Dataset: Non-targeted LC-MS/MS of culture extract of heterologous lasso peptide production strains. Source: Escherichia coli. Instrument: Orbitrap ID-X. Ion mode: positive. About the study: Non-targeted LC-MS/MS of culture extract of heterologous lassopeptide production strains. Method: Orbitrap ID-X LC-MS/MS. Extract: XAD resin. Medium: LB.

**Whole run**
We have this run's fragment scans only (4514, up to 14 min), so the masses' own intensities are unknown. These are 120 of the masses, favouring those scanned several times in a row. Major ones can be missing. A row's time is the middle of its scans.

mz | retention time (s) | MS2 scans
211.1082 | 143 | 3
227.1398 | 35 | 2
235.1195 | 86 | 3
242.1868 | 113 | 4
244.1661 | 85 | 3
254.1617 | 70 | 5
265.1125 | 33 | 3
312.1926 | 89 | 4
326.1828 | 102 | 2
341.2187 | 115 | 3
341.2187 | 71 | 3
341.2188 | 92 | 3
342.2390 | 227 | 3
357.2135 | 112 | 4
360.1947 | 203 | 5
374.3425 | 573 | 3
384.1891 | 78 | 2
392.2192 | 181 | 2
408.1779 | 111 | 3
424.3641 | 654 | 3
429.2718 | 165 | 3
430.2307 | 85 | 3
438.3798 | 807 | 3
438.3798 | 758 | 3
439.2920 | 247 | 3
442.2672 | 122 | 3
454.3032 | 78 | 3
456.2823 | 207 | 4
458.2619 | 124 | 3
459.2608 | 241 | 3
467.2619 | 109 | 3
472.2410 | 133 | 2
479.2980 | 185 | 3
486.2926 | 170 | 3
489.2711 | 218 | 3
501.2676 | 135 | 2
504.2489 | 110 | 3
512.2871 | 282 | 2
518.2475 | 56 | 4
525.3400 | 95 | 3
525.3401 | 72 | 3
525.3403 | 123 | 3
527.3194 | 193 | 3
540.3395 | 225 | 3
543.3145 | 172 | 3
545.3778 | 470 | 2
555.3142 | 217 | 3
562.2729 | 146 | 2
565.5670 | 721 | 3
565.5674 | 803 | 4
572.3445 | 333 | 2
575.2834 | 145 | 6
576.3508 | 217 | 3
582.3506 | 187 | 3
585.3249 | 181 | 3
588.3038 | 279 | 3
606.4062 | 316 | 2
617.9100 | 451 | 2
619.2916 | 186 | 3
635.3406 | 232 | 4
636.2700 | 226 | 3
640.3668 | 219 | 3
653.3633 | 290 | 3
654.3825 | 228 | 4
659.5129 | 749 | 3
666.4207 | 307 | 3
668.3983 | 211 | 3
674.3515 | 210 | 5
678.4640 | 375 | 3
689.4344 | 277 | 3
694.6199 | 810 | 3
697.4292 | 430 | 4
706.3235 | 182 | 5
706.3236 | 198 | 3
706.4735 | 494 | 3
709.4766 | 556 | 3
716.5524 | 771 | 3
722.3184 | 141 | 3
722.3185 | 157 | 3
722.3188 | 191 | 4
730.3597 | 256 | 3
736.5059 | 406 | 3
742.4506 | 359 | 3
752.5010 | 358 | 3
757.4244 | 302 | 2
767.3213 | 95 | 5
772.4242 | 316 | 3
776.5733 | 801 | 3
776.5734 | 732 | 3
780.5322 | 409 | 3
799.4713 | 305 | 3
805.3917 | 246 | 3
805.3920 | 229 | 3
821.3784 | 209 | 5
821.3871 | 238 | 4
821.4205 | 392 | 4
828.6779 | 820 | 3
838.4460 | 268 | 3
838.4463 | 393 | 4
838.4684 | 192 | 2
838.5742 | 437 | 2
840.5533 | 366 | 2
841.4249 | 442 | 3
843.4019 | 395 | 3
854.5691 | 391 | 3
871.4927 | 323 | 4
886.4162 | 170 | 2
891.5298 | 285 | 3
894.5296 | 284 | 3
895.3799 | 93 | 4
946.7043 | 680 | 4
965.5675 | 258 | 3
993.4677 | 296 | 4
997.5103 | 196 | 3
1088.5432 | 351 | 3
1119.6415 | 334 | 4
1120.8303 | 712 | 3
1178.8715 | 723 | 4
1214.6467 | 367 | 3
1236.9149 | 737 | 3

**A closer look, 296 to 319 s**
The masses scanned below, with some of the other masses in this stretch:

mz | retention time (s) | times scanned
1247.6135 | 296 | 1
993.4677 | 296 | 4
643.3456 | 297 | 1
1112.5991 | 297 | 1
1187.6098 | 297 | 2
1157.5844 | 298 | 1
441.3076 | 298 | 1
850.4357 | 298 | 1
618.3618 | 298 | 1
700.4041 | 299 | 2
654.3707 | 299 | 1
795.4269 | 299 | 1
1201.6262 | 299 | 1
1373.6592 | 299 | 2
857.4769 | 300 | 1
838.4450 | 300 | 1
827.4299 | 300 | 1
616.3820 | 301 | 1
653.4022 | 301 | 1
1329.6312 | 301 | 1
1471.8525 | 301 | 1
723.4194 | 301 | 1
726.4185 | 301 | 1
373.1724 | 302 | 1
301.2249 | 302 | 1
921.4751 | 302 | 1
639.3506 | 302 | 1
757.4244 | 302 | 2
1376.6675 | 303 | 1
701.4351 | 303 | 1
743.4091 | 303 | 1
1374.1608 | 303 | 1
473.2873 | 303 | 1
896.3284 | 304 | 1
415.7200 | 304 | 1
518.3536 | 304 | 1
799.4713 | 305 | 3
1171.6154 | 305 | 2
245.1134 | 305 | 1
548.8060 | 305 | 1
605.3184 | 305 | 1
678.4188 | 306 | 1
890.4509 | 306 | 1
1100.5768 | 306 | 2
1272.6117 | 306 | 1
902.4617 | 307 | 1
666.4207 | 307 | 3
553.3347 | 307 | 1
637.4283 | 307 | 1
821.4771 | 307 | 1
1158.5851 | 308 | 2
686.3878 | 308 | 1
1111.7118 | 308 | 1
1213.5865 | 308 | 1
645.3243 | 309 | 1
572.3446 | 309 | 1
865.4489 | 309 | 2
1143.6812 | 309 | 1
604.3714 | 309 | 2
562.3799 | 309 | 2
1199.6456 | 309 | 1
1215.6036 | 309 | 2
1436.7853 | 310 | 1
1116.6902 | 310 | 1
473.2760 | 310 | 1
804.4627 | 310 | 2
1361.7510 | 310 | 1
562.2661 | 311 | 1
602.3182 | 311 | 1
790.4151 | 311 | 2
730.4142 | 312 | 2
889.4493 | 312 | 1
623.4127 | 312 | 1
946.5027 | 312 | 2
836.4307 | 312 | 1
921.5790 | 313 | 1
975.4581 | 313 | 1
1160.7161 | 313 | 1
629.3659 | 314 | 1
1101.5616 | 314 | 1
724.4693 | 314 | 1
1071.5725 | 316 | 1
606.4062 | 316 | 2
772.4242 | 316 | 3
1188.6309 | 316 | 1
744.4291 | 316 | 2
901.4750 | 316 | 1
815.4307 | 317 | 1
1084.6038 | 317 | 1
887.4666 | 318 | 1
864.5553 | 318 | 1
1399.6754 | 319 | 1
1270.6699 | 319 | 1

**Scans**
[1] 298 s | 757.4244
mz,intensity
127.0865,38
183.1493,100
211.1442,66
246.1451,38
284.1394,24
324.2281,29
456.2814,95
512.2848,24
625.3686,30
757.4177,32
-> Tentatively CCC(C)C(NC(=O)C1CCCN1C(=O)C(Cc1ccccc1)NC(=O)C1CCCN1C(=O)CN)C(=O)NC(CC(C)C)C(=O)NC(CC(N)=O)C(=O)O or a related isomer (C37H56N8O9, [M+H]+). Class: Polypeptides.
Peaks:
  127.0865 C6H11N2O+
  183.1493 C10H19N2O+
  211.1442 C11H19N2O2+
  246.1451 C10H20N3O4+
  284.1394 C16H18N3O2+
  324.2281 C17H30N3O3+
  456.2814 C21H38N5O6+
  757.4177 C37H57N8O9+ (precursor)
Candidates for C37H56N8O9 [M+H]+, with the chance of each:
  CCC(C)C(NC(=O)C1CCCN1C(=O)C(Cc1ccccc1)NC(=O)C1CCCN1C(=O)CN)C(=O)NC(CC(C)C)C(=O)NC(CC(N)=O)C(=O)O 10%
  other 90%

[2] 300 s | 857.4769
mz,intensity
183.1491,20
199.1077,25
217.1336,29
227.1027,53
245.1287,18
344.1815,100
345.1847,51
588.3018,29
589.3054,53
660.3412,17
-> Unassigned.

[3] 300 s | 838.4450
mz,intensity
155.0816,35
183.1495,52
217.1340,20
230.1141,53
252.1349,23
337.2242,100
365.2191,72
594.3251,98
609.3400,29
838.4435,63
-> Ion C41H60N9O10+, likely [M+H]+ of C41H59N9O10; structure open. Class: Peptidomimetics.
Peaks:
  155.0816 C7H11N2O2+
  183.1495 C10H19N2O+
  217.1340 C13H17N2O+
  252.1349 C12H18N3O3+
  337.2242 C17H29N4O3+
  838.4435 C41H60N9O10+ (precursor)
Candidates for C41H59N9O10 [M+H]+, with the chance of each:
  CCC(C)C(NC(=O)C1CCCN1C(=O)CNC(=O)C1CCCN1C(=O)C(Cc1ccccc1)NC(=O)C1CCCN1)C(=O)N1CCCC1C(=O)NC(CC(N)=O)C(=O)O 52%
  CC(C)CC(NC(=O)C1CCCN1C(=O)CNC(=O)C1CCCN1C(=O)C(Cc1ccccc1)NC(=O)C1CCCN1)C(=O)N1CCCC1C(=O)NC(CC(N)=O)C(=O)O (in silico) 5%
  other 43%

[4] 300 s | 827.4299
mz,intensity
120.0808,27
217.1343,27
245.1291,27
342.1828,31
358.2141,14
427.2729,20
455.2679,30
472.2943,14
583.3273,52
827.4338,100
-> Ion C40H59N8O11+, likely [M+H]+ of C40H58N8O11; structure open.
Peaks:
  120.0808 C8H10N+
  217.1343 C13H17N2O+
  245.1291 C14H17N2O2+
  827.4338 C40H59N8O11+ (precursor)

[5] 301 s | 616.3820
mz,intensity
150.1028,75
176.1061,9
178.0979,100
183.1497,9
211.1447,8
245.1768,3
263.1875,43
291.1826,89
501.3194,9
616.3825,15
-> Formula candidates: C30H54N3O10+ 0.09. Fragments with one fitting formula: 150.1028 C8H12N3+.

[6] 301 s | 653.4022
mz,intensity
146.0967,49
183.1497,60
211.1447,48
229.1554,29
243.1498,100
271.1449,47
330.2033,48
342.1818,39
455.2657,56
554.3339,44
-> Formula candidates: C34H57N2O10+ 0.22. Fragments with one fitting formula: 146.0967 C10H12N+.

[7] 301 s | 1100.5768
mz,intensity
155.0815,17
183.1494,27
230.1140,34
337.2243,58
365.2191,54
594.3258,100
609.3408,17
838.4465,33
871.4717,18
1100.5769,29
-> Composition C55H78N11O13+; not identified further. Class: Carboxylic acids and derivatives.
Peaks:
  155.0815 C7H11N2O2+
  183.1494 C10H19N2O+
  337.2243 C17H29N4O3+
  1100.5769 C55H78N11O13+ (precursor)

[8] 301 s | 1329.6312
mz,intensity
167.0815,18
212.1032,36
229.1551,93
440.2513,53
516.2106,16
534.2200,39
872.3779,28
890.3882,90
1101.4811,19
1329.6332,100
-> Fragments with one fitting formula: 167.0815 C8H11N2O2+.

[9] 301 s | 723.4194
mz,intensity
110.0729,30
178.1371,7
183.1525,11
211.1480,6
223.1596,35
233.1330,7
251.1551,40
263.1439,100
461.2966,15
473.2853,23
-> Ion C37H55N8O7+, likely [M+H]+ of C37H54N8O7; structure open.
Peaks:
  211.1480 C16H19+
  233.1330 C18H17+
  251.1551 C17H19N2+
  263.1439 C19H19O+

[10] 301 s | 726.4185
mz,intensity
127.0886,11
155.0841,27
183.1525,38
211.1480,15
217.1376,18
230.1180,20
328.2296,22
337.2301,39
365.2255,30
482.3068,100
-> Ion C37H56N7O8+, likely [M+H]+ of C37H55N7O8; structure open. Class: Polypeptides.
Peaks:
  211.1480 C16H19+
  230.1180 C14H16NO2+
  328.2296 C10H30N7O5+
  365.2255 C28H29+
Candidates for C37H55N7O8 [M+H]+, with the chance of each:
  CCC(C)C(NC(=O)C1CCCN1C(=O)CNC(=O)C1CCCN1C(=O)C(Cc1ccccc1)NC(=O)C1CCCN1)C(=O)NC(C(=O)O)C(C)C (in silico) 6%
  CC(C)CC(NC(=O)C1CCCN1C(=O)CNC(=O)C1CCCN1C(=O)C(Cc1ccccc1)NC(=O)C1CCCN1)C(=O)NC(C(=O)O)C(C)C (in silico) 4%
  other 90%

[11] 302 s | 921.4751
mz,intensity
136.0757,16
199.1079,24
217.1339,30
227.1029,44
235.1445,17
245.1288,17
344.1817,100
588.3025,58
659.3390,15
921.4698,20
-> Fragments with one fitting formula: 136.0757 C8H10NO+.

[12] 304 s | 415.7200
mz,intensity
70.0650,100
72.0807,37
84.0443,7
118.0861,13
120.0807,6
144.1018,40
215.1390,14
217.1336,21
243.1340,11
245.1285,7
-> Fragments with one fitting formula: 120.0807 C8H10N+, 118.0861 C5H12NO2+, 84.0443 C4H6NO+, 72.0807 C4H10N+, 70.0650 C4H8N+.

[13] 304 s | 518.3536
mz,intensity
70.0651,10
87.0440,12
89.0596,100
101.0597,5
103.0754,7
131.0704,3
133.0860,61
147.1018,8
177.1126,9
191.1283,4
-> Ion C23H52NO11+, likely [M+NH4]+ of C23H48O11; structure open. Class: Organooxygen compounds.
Peaks:
  87.0440 C4H7O2+
  89.0596 C4H9O2+
  101.0597 C5H9O2+
  103.0754 C5H11O2+
  133.0860 C6H13O3+
  147.1018 C7H15O3+
  177.1126 C8H17O4+
  191.1283 C9H19O4+

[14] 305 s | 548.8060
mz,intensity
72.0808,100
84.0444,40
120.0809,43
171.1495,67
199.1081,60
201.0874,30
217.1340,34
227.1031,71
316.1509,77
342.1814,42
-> Fragments with one fitting formula: 171.1495 C9H19N2O+, 120.0809 C8H10N+, 84.0444 C4H6NO+, 72.0808 C4H10N+.

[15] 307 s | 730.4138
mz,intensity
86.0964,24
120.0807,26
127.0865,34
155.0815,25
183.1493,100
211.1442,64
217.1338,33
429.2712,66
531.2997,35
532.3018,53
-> Ion C36H56N7O9+, likely [M+H]+ of C36H55N7O9; structure open. Class: Polypeptides.
Peaks:
  86.0964 C5H12N+
  120.0807 C8H10N+
  127.0865 C6H11N2O+
  155.0815 C7H11N2O2+
  183.1493 C10H19N2O+
  211.1442 C11H19N2O2+
  217.1338 C13H17N2O+
  429.2712 C20H37N4O6+
  532.3018 C28H42N3O7+

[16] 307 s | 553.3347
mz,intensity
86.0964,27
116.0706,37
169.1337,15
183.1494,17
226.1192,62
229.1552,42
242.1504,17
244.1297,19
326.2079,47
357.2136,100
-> Ion C26H45N6O7+, likely [M+H]+ of C26H44N6O7; structure open.
Peaks:
  86.0964 C5H12N+
  116.0706 C5H10NO2+
  169.1337 C9H17N2O+
  183.1494 C10H19N2O+
  226.1192 C10H16N3O3+
  229.1552 C11H21N2O3+
  242.1504 C11H20N3O3+
  244.1297 C10H18N3O4+
  326.2079 C16H28N3O4+
  357.2136 C16H29N4O5+

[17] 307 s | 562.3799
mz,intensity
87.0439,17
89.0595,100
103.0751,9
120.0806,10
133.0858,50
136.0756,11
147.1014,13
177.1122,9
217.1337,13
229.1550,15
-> Ion C25H56NO12+, likely [M+NH4]+ of C25H52O12; structure open. Class: Organooxygen compounds.
Peaks:
  87.0439 C4H7O2+
  89.0595 C4H9O2+
  103.0751 C5H11O2+
  133.0858 C6H13O3+
  147.1014 C7H15O3+
  177.1122 C8H17O4+
Candidates for C25H52O12 [M+NH4]+, with the chance of each:
  CC(C)OCCOCCOCCOCCOCCOCCOCCOCCOCCOCCOCCO 6%
  CCOCCOCCOCCOCCOCCOCCOCCOCCOCCOCCOCCOC 5%
  CC(COCCOCCOCCOCCOCCO)OCC(C)OCC(C)OCCOCCOCCO (in silico) 4%
  other 85%

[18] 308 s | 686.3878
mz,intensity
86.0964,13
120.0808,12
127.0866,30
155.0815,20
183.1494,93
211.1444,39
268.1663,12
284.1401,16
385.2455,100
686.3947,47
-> Ion C34H52N7O8+, likely [M+H]+ of C34H51N7O8; structure open. Class: Polypeptides.
Peaks:
  86.0964 C5H12N+
  120.0808 C8H10N+
  127.0866 C6H11N2O+
  155.0815 C7H11N2O2+
  183.1494 C10H19N2O+
  211.1444 C11H19N2O2+
  268.1663 C13H22N3O3+
  284.1401 C16H18N3O2+
  385.2455 C18H33N4O5+
  686.3947 C34H52N7O8+ (precursor)

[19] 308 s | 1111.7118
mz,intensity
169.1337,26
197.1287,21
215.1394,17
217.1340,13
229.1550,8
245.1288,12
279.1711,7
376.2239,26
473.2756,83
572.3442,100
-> Fragments with one fitting formula: 169.1337 C9H17N2O+.

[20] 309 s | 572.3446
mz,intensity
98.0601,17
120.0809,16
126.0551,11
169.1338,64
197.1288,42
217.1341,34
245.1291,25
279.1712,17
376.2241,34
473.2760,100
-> Tentatively CC(C)CC(NC(=O)C(Cc1ccccc1)NC(=O)C1CCCN1C(=O)C1CCCN1C(=O)C(N)C(C)C)C(=O)O or a related isomer (C30H45N5O6, [M+H]+). Class: Polypeptides.
Peaks:
  98.0601 C5H8NO+
  120.0809 C8H10N+
  126.0551 C6H8NO2+
  169.1338 C9H17N2O+
  197.1288 C10H17N2O2+
  217.1341 C13H17N2O+
  245.1291 C14H17N2O2+
  279.1712 C15H23N2O3+
  376.2241 C20H30N3O4+
  473.2760 C25H37N4O5+ (C5H9NO lost)

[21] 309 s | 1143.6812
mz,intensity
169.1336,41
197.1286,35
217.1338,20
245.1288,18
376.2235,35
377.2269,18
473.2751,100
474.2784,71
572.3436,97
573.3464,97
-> Elutes with scan 20, and the two masses fit one molecule, C30H45N5O6, as [M+H]+ there and [2M+H]+ here. So this ion is probably C60H91N10O12+.
Peaks:
  169.1336 C9H17N2O+
  197.1286 C10H17N2O2+
  217.1338 C13H17N2O+
  245.1288 C14H17N2O2+

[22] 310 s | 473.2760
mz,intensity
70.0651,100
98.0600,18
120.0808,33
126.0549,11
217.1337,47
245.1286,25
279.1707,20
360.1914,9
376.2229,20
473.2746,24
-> Ion C25H37N4O5+, likely [M+H]+ of C25H36N4O5; structure open. Class: Polypeptides.
Peaks:
  70.0651 C4H8N+
  98.0600 C5H8NO+
  120.0808 C8H10N+
  126.0549 C6H8NO2+
  217.1337 C13H17N2O+
  245.1286 C14H17N2O2+
  279.1707 C15H23N2O3+
  360.1914 C19H26N3O4+
  376.2229 C20H30N3O4+ (C5H7NO lost)
  473.2746 C25H37N4O5+ (precursor)
Candidates for C25H36N4O5 [M+H]+, with the chance of each:
  CC(C)CC(NC(=O)C(Cc1ccccc1)NC(=O)C1CCCN1C(=O)C1CCCN1)C(=O)O (in silico) 16%
  CCC(C)C(NC(=O)C(Cc1ccccc1)NC(=O)C1CCCN1C(=O)C1CCCN1)C(=O)O (in silico) 7%
  other 77%

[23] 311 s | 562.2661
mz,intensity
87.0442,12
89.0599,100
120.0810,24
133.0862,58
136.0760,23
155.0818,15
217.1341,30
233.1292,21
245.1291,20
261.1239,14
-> Ion C30H36N5O6+, likely [M+H]+ of C30H35N5O6; structure open. Class: Carboxylic acids and derivatives.
Peaks:
  87.0442 C4H7O2+
  120.0810 C8H10N+
  136.0760 C8H10NO+
  155.0818 C7H11N2O2+
  217.1341 C13H17N2O+
  233.1292 C13H17N2O2+
  245.1291 C14H17N2O2+
  261.1239 C14H17N2O3+

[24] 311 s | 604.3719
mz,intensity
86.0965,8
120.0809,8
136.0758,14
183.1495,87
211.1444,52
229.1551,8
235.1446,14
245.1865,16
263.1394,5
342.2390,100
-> Ion C31H50N5O7+, likely [M+H]+ of C31H49N5O7; structure open.
Peaks:
  86.0965 C5H12N+
  120.0809 C8H10N+
  136.0758 C8H10NO+
  183.1495 C10H19N2O+
  211.1444 C11H19N2O2+
  229.1551 C11H21N2O3+
  235.1446 C13H19N2O2+
  245.1865 C12H25N2O3+
  263.1394 C14H19N2O3+
  342.2390 C17H32N3O4+

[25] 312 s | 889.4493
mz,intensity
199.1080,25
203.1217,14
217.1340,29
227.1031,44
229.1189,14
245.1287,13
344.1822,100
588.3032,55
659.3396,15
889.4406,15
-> Best ion formula, uncertain: C45H61N8O11+.
Peaks:
  199.1080 C9H15N2O3+
  217.1340 C13H17N2O+
  245.1287 C14H17N2O2+
  588.3032 C29H42N5O8+
  889.4406 C45H61N8O11+ (precursor)

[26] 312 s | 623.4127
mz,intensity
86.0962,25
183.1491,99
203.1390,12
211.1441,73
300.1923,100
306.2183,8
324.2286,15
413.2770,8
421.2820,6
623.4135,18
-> Ion C31H55N6O7+, likely [M+H]+ of C31H54N6O7; structure open.
Peaks:
  86.0962 C5H12N+
  183.1491 C10H19N2O+
  203.1390 C9H19N2O3+
  211.1441 C11H19N2O2+
  300.1923 C14H26N3O4+
  306.2183 C17H28N3O2+
  324.2286 C17H30N3O3+
  413.2770 C20H37N4O5+
  421.2820 C22H37N4O4+
  623.4135 C31H55N6O7+ (precursor)

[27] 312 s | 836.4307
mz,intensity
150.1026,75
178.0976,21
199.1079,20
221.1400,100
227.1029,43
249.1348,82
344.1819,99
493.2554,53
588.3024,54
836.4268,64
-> Fragments with one fitting formula: 150.1026 C8H12N3+.

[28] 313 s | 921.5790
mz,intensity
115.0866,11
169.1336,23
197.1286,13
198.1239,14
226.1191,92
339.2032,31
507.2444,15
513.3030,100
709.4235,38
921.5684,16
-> Fragments with one fitting formula: 169.1336 C9H17N2O+, 115.0866 C5H11N2O+.

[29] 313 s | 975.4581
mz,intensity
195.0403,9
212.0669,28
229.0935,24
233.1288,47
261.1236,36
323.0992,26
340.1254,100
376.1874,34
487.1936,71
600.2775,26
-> Best ion formula, uncertain: C47H63N10O13+.
Peaks:
  195.0403 C8H7N2O4+
  212.0669 C8H10N3O4+
  229.0935 C8H13N4O4+
  233.1288 C13H17N2O2+
  261.1236 C14H17N2O3+

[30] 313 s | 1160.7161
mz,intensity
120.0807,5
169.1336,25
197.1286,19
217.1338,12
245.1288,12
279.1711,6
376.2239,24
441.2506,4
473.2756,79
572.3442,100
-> Ion C60H94N11O12+, likely [2M+NH4]+ of C30H45N5O6; structure open. This ion alone may not settle the call.
Peaks:
  120.0807 C8H10N+
  169.1336 C9H17N2O+
  197.1286 C10H17N2O2+
  217.1338 C13H17N2O+
  245.1288 C14H17N2O2+
  279.1711 C15H23N2O3+

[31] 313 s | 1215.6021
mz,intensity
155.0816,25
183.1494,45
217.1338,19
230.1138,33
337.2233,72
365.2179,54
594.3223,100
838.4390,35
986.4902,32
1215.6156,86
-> Fragments with one fitting formula: 155.0816 C7H11N2O2+.

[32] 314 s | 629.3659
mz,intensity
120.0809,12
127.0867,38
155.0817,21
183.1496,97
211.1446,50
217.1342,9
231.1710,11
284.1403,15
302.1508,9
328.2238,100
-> Tentatively CCC(C)C(NC(=O)C1CCCN1C(=O)C(Cc1ccccc1)NC(=O)C1CCCN1C(=O)CN)C(=O)NC(C(=O)O)C(C)C or a related isomer (C32H48N6O7, [M+H]+). Class: Polypeptides.
Peaks:
  120.0809 C8H10N+
  127.0867 C6H11N2O+
  155.0817 C7H11N2O2+
  183.1496 C10H19N2O+
  211.1446 C11H19N2O2+
  217.1342 C13H17N2O+
  231.1710 C11H23N2O3+
  284.1403 C16H18N3O2+
  302.1508 C16H20N3O3+
  328.2238 C16H30N3O4+
Candidates for C32H48N6O7 [M+H]+, with the chance of each:
  CCC(C)C(NC(=O)C1CCCN1C(=O)C(Cc1ccccc1)NC(=O)C1CCCN1C(=O)CN)C(=O)NC(C(=O)O)C(C)C 42%
  CC(C)CC(NC(=O)C1CCCN1C(=O)C(Cc1ccccc1)NC(=O)C1CCCN1C(=O)CN)C(=O)NC(C(=O)O)C(C)C (in silico) 7%
  other 51%

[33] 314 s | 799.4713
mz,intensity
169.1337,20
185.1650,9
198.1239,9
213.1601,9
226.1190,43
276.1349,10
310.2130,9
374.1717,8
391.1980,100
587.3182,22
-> Ion C40H63N8O9+, likely [M+H]+ of C40H62N8O9; structure open.
Peaks:
  169.1337 C9H17N2O+
  185.1650 C10H21N2O+
  198.1239 C9H16N3O2+
  213.1601 C11H21N2O2+
  226.1190 C10H16N3O3+
  276.1349 C14H18N3O3+
  310.2130 C16H28N3O3+
  587.3182 C29H43N6O7+

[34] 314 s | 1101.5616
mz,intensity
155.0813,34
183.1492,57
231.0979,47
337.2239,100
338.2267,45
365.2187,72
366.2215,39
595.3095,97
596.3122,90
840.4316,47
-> Best ion formula, uncertain: C55H77N10O14+.
Peaks:
  155.0813 C7H11N2O2+
  183.1492 C10H19N2O+
  231.0979 C9H15N2O5+

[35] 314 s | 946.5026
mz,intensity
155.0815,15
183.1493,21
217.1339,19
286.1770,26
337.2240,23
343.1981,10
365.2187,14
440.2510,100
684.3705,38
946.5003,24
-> Ion C48H68N9O11+, likely [M+H]+ of C48H67N9O11; structure open.
Peaks:
  155.0815 C7H11N2O2+
  183.1493 C10H19N2O+
  217.1339 C13H17N2O+
  337.2240 C17H29N4O3+
  946.5003 C48H68N9O11+ (precursor)

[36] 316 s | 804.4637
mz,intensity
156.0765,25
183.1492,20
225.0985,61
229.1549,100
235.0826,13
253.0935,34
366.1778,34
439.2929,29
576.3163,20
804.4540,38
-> Fragments with one fitting formula: 156.0765 C6H10N3O2+.

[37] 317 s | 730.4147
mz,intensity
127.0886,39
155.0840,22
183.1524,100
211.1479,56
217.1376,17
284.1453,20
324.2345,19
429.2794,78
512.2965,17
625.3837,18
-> Ion C36H56N7O9+, likely [M+H]+ of C36H55N7O9; structure open. Class: Polypeptides.
Peaks:
  211.1479 C16H19+
  284.1453 C9H22N3O7+
  324.2345 C11H30N7O4+

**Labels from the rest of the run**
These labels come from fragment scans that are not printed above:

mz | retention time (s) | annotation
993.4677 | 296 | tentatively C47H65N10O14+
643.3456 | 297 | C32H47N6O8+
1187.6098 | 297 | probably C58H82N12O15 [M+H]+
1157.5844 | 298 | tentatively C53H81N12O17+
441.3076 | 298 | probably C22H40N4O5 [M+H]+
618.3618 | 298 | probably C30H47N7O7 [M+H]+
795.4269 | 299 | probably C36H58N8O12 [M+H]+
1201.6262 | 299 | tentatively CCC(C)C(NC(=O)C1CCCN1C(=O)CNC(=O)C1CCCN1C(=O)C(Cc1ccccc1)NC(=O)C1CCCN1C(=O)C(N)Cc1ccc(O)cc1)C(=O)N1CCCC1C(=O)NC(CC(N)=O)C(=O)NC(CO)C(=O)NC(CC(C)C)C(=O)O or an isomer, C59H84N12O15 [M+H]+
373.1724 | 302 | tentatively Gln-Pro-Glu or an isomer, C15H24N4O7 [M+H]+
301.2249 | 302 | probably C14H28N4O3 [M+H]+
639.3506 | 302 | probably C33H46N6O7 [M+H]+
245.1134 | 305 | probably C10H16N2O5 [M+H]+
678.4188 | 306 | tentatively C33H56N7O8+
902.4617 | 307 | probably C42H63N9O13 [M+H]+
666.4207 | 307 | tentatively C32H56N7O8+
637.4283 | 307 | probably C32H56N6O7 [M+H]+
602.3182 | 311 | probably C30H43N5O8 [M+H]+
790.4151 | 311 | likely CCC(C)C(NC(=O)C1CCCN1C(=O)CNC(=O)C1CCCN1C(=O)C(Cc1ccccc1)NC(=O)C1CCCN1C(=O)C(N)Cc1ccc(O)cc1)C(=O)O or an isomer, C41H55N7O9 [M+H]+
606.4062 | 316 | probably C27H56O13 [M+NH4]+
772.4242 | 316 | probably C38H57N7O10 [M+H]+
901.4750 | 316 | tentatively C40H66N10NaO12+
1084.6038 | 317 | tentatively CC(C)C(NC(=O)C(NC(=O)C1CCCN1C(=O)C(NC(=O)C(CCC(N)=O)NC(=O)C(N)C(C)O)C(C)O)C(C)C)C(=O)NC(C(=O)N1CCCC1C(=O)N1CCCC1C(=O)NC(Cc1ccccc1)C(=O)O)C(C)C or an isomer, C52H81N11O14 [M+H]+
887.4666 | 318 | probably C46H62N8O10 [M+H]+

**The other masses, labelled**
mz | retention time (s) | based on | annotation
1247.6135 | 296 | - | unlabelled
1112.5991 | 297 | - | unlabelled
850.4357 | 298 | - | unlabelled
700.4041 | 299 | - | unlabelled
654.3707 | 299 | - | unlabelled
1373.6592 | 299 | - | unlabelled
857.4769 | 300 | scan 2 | unlabelled
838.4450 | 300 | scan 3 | probably C41H59N9O10 [M+H]+
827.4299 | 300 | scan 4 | probably C40H58N8O11 [M+H]+
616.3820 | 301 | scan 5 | unlabelled
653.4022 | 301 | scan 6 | unlabelled
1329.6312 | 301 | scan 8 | unlabelled
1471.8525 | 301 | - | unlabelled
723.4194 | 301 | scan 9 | probably C37H54N8O7 [M+H]+
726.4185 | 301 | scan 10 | probably C37H55N7O8 [M+H]+
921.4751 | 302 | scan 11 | unlabelled
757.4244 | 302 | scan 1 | tentatively CCC(C)C(NC(=O)C1CCCN1C(=O)C(Cc1ccccc1)NC(=O)C1CCCN1C(=O)CN)C(=O)NC(CC(C)C)C(=O)NC(CC(N)=O)C(=O)O or an isomer, C37H56N8O9 [M+H]+
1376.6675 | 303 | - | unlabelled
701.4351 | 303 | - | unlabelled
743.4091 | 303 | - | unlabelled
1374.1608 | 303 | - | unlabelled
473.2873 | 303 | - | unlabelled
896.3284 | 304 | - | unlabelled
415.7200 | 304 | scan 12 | unlabelled
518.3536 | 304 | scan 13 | probably C23H48O11 [M+NH4]+
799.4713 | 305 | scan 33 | probably C40H62N8O9 [M+H]+
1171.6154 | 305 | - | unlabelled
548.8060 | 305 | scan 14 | unlabelled
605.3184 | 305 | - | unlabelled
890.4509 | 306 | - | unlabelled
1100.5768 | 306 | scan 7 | C55H78N11O13+
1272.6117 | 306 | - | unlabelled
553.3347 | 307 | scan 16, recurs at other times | probably C26H44N6O7 [M+H]+ (perhaps background, or a peak's tail)
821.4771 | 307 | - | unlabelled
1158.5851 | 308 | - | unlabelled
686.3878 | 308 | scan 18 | probably C34H51N7O8 [M+H]+
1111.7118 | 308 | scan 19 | unlabelled
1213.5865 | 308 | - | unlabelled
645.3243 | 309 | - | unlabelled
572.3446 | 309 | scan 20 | tentatively CC(C)CC(NC(=O)C(Cc1ccccc1)NC(=O)C1CCCN1C(=O)C1CCCN1C(=O)C(N)C(C)C)C(=O)O or an isomer, C30H45N5O6 [M+H]+
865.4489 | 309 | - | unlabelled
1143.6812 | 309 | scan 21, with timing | probably [2M+H]+ of the molecule that gives 572.3446 (C30H45N5O6)
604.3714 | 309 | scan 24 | probably C31H49N5O7 [M+H]+
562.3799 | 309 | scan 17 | probably C25H52O12 [M+NH4]+
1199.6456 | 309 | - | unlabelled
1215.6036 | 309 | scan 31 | unlabelled
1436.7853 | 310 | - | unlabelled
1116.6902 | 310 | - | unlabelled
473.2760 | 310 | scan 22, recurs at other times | probably C25H36N4O5 [M+H]+ (perhaps background, or a peak's tail)
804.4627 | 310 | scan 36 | unlabelled
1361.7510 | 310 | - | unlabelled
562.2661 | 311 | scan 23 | probably C30H35N5O6 [M+H]+
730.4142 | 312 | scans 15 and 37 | probably C36H55N7O9 [M+H]+
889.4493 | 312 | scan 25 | tentatively C45H61N8O11+
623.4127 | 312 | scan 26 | probably C31H54N6O7 [M+H]+
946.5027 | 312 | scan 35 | probably C48H67N9O11 [M+H]+
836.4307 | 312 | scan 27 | unlabelled
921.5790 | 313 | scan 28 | unlabelled
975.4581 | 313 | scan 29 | tentatively C47H63N10O13+
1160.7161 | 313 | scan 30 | probably C30H45N5O6 [2M+NH4]+
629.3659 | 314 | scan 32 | tentatively CCC(C)C(NC(=O)C1CCCN1C(=O)C(Cc1ccccc1)NC(=O)C1CCCN1C(=O)CN)C(=O)NC(C(=O)O)C(C)C or an isomer, C32H48N6O7 [M+H]+
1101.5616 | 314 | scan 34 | tentatively C55H77N10O14+
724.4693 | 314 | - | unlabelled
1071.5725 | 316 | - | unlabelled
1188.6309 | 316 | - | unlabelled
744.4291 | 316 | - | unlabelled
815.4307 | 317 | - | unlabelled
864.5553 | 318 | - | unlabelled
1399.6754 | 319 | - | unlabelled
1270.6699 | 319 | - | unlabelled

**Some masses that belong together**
- At 309 s, 2 masses probably come from one molecule, tentatively CC(C)CC(NC(=O)C(Cc1ccccc1)NC(=O)C1CCCN1C(=O)C1CCCN1C(=O)C(N)C(C)C)C(=O)O or an isomer (C30H45N5O6): 572.3446 [M+H]+ and 1143.6812 [2M+H]+.